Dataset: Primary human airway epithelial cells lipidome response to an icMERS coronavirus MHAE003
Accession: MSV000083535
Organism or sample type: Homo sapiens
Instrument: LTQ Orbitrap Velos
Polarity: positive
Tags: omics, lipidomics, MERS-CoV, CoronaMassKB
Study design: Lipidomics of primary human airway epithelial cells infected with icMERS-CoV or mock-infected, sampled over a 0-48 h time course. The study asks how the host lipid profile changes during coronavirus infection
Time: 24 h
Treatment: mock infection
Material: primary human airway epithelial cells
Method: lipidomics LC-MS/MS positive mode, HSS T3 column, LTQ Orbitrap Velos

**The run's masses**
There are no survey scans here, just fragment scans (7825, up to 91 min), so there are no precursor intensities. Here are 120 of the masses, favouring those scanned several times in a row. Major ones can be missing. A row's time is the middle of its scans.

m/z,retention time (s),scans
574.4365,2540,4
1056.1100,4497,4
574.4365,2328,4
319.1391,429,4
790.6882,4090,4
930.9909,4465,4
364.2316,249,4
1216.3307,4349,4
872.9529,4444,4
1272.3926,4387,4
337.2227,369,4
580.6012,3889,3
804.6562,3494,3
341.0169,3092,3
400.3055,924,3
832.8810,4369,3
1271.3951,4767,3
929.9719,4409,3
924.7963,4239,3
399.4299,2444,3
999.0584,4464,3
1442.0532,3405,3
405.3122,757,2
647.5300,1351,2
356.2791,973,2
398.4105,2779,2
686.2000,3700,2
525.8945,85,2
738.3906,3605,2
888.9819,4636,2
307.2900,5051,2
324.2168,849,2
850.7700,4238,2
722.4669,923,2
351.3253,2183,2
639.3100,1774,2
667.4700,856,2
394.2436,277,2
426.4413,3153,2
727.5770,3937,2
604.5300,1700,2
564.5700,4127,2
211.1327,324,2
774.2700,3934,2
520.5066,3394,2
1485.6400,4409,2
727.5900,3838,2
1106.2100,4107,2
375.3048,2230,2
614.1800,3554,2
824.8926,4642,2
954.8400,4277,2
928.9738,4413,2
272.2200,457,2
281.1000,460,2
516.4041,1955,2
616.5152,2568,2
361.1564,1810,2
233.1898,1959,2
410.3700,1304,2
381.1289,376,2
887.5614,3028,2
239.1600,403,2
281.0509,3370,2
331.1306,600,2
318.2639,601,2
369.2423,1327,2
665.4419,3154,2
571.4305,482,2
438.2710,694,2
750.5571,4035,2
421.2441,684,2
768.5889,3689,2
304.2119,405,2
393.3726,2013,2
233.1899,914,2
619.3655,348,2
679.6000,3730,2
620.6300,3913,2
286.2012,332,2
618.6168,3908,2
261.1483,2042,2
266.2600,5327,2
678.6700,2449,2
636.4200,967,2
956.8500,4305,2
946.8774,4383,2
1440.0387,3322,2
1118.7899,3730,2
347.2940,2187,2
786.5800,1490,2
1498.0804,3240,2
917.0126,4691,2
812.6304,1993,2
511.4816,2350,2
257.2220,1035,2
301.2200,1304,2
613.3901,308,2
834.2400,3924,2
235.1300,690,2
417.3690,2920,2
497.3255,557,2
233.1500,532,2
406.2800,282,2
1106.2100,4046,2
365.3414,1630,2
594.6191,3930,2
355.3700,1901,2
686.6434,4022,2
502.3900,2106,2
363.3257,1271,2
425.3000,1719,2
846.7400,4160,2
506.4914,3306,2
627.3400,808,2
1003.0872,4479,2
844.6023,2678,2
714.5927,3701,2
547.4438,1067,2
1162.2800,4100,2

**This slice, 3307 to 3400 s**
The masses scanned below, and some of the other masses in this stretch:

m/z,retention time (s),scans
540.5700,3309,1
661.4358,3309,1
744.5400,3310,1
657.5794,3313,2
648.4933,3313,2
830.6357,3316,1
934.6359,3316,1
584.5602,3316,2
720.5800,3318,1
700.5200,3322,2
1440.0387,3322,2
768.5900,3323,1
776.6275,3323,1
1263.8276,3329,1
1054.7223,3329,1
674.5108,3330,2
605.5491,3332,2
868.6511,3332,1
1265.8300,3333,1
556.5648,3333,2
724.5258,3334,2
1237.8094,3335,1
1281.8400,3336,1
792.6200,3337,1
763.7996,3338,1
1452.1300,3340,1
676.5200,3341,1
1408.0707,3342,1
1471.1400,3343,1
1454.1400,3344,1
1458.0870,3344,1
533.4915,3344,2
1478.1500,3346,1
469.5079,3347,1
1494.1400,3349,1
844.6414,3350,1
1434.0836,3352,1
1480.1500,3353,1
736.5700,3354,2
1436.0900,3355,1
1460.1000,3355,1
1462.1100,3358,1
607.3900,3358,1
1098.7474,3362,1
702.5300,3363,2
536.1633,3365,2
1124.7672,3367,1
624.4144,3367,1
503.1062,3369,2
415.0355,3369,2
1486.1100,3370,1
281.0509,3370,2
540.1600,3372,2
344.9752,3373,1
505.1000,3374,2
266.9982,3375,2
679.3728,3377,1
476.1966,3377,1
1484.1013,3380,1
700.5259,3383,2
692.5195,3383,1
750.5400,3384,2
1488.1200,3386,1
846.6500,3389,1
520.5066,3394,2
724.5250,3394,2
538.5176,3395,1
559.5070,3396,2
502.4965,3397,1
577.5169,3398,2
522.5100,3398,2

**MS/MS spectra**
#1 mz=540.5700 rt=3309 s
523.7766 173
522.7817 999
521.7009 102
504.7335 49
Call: Tentative composition C35H74NO2+.

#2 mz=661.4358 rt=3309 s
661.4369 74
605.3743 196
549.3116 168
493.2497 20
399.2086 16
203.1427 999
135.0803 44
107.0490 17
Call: Tentative composition C42H62O4P+. Estimated probability 0.66.
Chance of each structure for C42H61O4P [M+H]+: Cc1cc(CCCOp2oc3c(C(C)(C)C)cc(C(C)(C)C)cc3c3cc(C(C)(C)C)cc(C(C)(C)C)c3o2)cc(C(C)(C)C)c1O 0.43; other 0.57
Peak assignments: 135.0803 C9H11O+; 203.1427 C14H19O+; 549.3116 C34H46O4P+; 605.3743 C38H54O4P+ loss of C4H8; 661.4369 C42H62O4P+ precursor

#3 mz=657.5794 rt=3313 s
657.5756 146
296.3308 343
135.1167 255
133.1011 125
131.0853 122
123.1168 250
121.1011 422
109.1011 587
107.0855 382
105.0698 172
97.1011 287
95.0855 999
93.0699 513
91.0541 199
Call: Tentative composition C43H77O4+. Estimated probability 0.81.
Peak assignments: 91.0541 C7H7+; 93.0699 C7H9+; 95.0855 C7H11+; 97.1011 C7H13+; 105.0698 C8H9+; 107.0855 C8H11+; 109.1011 C8H13+; 121.1011 C9H13+; 123.1168 C9H15+; 131.0853 C10H11+; 133.1011 C10H13+; 135.1167 C10H15+; 657.5756 C43H77O4+ precursor

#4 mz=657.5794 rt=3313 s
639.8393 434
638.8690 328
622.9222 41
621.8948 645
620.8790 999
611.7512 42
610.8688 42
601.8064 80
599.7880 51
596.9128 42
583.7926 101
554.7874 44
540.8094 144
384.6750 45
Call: Tentative composition C43H77O4+. This scan alone may not settle the call. Some main peaks are unassigned, so the spectrum may be mixed.

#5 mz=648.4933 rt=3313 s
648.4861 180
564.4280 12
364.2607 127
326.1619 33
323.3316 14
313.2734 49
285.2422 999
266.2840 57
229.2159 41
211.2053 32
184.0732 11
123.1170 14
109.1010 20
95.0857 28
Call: A weak lead: PE O-30:1, C35H70NO7P, [M+H]+. Estimated probability 0.62.
Peak assignments: 229.2159 C14H29O2+; 266.2840 C18H36N+; 285.2422 C17H33O3+; 313.2734 C19H37O3+; 364.2607 C18H39NO4P+

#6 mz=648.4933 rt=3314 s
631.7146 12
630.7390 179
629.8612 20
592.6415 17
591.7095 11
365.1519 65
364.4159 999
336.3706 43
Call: Composition C35H71NO7P+; not identified further. This scan alone may not settle the call.

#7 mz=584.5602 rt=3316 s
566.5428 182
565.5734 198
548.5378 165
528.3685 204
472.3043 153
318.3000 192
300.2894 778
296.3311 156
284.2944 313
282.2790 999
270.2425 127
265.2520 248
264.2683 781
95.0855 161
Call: Probably Cer 36:0;O3, C36H73NO4, as [M+H]+. Estimated probability 0.71.
Peak assignments: 95.0855 C7H11+; 264.2683 C18H34N+; 265.2520 C18H33O+; 270.2425 C16H32NO2+; 282.2790 C18H36NO+; 284.2944 C18H38NO+; 296.3311 C20H42N+; 300.2894 C18H38NO2+; 318.3000 C18H40NO3+; 548.5378 C36H70NO2+ loss of 2 H2O

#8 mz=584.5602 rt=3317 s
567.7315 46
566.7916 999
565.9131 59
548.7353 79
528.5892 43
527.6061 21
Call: Tentative composition C36H74NO4+. Some main peaks are unassigned, so the spectrum may be mixed.

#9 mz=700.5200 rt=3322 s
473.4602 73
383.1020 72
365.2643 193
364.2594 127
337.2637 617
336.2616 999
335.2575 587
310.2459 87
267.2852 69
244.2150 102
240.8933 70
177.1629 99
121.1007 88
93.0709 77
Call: By mass alone: 121.1007 C9H13+, 93.0709 C7H9+. No formula scored well. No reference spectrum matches.

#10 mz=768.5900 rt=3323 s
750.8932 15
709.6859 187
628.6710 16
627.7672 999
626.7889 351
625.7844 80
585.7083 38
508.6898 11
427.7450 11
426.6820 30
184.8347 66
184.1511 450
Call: Tentative composition C44H83NO7P+. Some main peaks are unassigned, so the spectrum may be mixed.

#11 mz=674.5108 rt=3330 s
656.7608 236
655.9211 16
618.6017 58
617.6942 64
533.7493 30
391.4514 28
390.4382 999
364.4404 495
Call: Tentative composition C37H73NO7P+.

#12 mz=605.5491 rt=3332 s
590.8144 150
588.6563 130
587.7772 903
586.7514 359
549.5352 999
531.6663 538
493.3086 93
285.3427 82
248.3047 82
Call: Composition C39H73O4+; not identified further. This scan alone may not settle the call.

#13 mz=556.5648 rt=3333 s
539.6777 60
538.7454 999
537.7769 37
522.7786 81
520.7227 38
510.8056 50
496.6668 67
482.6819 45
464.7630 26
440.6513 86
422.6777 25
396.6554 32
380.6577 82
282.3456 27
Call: Tentative composition C35H74NO3+. This scan alone may not settle the call. Some main peaks are unassigned, so the spectrum may be mixed.

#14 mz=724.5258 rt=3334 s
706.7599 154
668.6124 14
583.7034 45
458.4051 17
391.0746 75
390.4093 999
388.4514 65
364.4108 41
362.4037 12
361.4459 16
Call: Composition C41H75NO7P+; not identified further. Estimated probability 0.97. Likely class: Glycerophospholipids. This scan alone may not settle the call.
Peak assignments: 390.4093 C27H52N+

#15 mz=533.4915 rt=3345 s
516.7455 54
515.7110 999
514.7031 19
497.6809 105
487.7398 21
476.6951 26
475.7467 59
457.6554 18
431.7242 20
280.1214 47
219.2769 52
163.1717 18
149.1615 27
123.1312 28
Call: Composition C35H65O3+; not identified further. This scan alone may not settle the call. Some main peaks are unassigned, so the spectrum may be mixed.

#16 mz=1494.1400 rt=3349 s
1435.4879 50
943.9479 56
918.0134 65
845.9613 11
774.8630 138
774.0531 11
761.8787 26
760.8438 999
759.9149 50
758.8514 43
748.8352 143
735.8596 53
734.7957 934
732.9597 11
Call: Tentative composition C80H164N2NaO16P2+. This ion alone may not settle the call. Some main peaks are unassigned, so the spectrum may be mixed.

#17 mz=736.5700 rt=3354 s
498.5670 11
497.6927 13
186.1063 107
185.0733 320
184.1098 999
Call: Tentative composition C43H78NO8+. This scan alone may not settle the call. Estimated probability 0.82.

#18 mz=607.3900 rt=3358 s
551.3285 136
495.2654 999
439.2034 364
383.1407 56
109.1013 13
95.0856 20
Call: C38H56O4P+; most likely C38H55O4P as [M+H]+. No structure assigned. Estimated probability 0.88. Likely class: Organic phosphoric acids and derivatives.
Chance of each structure for C38H55O4P [M+H]+: CC(C)(C)c1ccc(OP(=O)(Oc2ccc(C(C)(C)C)cc2C(C)(C)C)Oc2ccc(C(C)(C)C)cc2C(C)(C)C)cc1 (in silico) 0.16; (2-tert-butylphenyl) bis(2,4-ditert-butylphenyl) phosphate, CC(C)(C)c1ccc(OP(=O)(Oc2ccccc2C(C)(C)C)Oc2ccc(C(C)(C)C)cc2C(C)(C)C)c(C(C)(C)C)c1 0.04; other 0.80
Peak assignments: 383.1407 C22H24O4P+; 439.2034 C26H32O4P+; 495.2654 C30H40O4P+; 551.3285 C34H48O4P+ loss of C4H8

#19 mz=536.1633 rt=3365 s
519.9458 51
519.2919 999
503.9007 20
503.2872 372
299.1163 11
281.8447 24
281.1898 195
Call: Likely siloxane background ion. This scan alone may not settle the call. Estimated probability 0.93.

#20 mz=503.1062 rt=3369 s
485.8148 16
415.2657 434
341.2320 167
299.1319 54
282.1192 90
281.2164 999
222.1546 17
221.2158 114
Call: Likely siloxane background ion. This scan alone may not settle the call. Estimated probability 0.93.

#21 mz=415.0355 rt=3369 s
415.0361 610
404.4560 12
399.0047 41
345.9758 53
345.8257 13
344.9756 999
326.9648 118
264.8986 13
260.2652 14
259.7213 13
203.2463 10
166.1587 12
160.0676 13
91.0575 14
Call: Likely inorganic or metal-containing ion. Estimated probability 0.80.

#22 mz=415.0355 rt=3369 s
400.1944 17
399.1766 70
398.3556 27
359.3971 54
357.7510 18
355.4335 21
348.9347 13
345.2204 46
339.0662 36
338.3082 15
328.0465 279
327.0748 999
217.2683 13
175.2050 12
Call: Likely inorganic or metal-containing ion. This scan alone may not settle the call. Estimated probability 0.78.

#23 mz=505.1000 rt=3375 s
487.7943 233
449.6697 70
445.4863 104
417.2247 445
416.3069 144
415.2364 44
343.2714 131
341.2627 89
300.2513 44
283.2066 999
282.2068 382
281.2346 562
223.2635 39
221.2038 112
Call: Likely siloxane background ion. This scan alone may not settle the call. Estimated probability 0.93.

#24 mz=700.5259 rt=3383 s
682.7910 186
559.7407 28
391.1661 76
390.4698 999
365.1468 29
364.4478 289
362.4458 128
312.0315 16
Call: Tentative composition C39H75NO7P+.

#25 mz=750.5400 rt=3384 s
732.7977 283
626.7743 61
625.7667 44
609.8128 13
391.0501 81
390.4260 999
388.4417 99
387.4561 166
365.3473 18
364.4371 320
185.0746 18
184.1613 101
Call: Composition C43H77NO7P+; not identified further. This scan alone may not settle the call. Some main peaks are unassigned, so the spectrum may be mixed.

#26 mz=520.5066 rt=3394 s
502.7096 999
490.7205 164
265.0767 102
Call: Composition C34H66NO2+; not identified further. This scan alone may not settle the call. Some main peaks are unassigned, so the spectrum may be mixed.

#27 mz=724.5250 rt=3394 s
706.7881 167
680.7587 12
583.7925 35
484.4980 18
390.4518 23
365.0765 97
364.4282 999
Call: Tentative composition C41H75NO7P+. Some main peaks are unassigned, so the spectrum may be mixed.

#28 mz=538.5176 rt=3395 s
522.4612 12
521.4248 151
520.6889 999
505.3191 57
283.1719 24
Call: Tentative composition C34H68NO3+. Some main peaks are unassigned, so the spectrum may be mixed.

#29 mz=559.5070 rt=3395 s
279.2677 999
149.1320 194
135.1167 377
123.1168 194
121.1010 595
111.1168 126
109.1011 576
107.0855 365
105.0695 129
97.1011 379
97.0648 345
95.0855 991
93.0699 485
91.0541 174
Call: Tentative composition C37H67O3+.
Peak assignments: 91.0541 C7H7+; 93.0699 C7H9+; 95.0855 C7H11+; 97.0648 C6H9O+; 97.1011 C7H13+; 105.0695 C8H9+; 107.0855 C8H11+; 109.1011 C8H13+; 111.1168 C8H15+; 121.1010 C9H13+; 123.1168 C9H15+; 135.1167 C10H15+; 149.1320 C11H17+; 279.2677 C19H35O+

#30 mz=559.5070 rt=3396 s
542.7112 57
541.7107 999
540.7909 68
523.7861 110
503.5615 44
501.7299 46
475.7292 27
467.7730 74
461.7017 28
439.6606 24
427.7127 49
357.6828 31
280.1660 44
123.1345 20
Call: Composition C37H67O3+; not identified further. This ion alone may not settle the call. Some main peaks are unassigned, so the spectrum may be mixed.

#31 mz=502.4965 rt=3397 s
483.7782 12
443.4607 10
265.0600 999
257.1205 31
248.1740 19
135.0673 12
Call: Composition C34H64NO+; not identified further. This ion alone may not settle the call.

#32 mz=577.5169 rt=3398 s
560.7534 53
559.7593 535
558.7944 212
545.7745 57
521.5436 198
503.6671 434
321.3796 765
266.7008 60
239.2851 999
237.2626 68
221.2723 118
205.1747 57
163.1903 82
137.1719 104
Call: Composition C37H69O4+; not identified further. This scan alone may not settle the call.

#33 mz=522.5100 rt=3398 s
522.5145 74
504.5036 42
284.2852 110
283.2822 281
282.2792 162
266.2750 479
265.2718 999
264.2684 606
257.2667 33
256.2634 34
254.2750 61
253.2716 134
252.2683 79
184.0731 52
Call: Likely inorganic or metal-containing ion. This scan alone may not settle the call. Estimated probability 0.71.

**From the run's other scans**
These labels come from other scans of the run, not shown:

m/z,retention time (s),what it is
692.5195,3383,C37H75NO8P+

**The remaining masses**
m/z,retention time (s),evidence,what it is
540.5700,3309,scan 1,tentatively C35H74NO2+
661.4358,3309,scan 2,tentatively C42H62O4P+
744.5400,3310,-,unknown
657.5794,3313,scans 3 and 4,tentatively C43H77O4+
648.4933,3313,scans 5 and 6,"tentatively PE O-30:1, C35H70NO7P [M+H]+"
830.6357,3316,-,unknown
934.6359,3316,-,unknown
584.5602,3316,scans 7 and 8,"likely Cer 36:0;O3, C36H73NO4 [M+H]+"
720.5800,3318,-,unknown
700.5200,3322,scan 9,unknown
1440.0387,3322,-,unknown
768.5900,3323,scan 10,tentatively C44H83NO7P+ (the spectrum may be mixed)
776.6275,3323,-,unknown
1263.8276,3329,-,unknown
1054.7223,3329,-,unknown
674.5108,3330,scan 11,tentatively C37H73NO7P+
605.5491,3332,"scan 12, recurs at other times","probably C39H73O4+ (perhaps background, or a peak's tail)"
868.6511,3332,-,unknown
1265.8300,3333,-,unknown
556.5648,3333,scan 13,tentatively C35H74NO3+ (the spectrum may be mixed)
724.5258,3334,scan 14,probably C41H75NO7P+
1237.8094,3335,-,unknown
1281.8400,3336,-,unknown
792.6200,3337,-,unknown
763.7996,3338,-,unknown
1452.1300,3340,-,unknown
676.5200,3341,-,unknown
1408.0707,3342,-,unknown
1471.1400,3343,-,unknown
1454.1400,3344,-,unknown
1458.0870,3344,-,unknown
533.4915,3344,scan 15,probably C35H65O3+ (the spectrum may be mixed)
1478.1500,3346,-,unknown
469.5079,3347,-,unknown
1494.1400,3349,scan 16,tentatively C80H164N2NaO16P2+ (the spectrum may be mixed)
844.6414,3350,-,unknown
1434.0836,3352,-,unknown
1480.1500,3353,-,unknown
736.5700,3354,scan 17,tentatively C43H78NO8+
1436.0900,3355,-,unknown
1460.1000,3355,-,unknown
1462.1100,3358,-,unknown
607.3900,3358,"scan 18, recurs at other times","probably C38H55O4P [M+H]+ (perhaps background, or a peak's tail)"
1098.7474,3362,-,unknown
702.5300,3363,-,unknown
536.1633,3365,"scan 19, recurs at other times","probably a siloxane background ion (perhaps background, or a peak's tail)"
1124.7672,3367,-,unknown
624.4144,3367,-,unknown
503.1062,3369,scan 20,probably a siloxane background ion
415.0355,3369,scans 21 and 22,probably an inorganic or metal-containing ion
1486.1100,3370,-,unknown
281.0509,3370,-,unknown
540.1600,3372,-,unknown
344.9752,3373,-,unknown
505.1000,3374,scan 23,probably a siloxane background ion
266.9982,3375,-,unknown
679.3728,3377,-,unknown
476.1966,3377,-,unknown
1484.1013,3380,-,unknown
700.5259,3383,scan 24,tentatively C39H75NO7P+
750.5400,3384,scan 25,probably C43H77NO7P+ (the spectrum may be mixed)
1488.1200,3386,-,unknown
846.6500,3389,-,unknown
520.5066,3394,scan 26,probably C34H66NO2+ (the spectrum may be mixed)
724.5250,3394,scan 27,tentatively C41H75NO7P+ (the spectrum may be mixed)
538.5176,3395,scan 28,tentatively C34H68NO3+ (the spectrum may be mixed)
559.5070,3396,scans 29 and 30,tentatively C37H67O3+
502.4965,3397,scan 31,probably C34H64NO+
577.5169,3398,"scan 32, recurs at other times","probably C37H69O4+ (perhaps background, or a peak's tail)"
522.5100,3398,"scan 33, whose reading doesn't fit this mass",unknown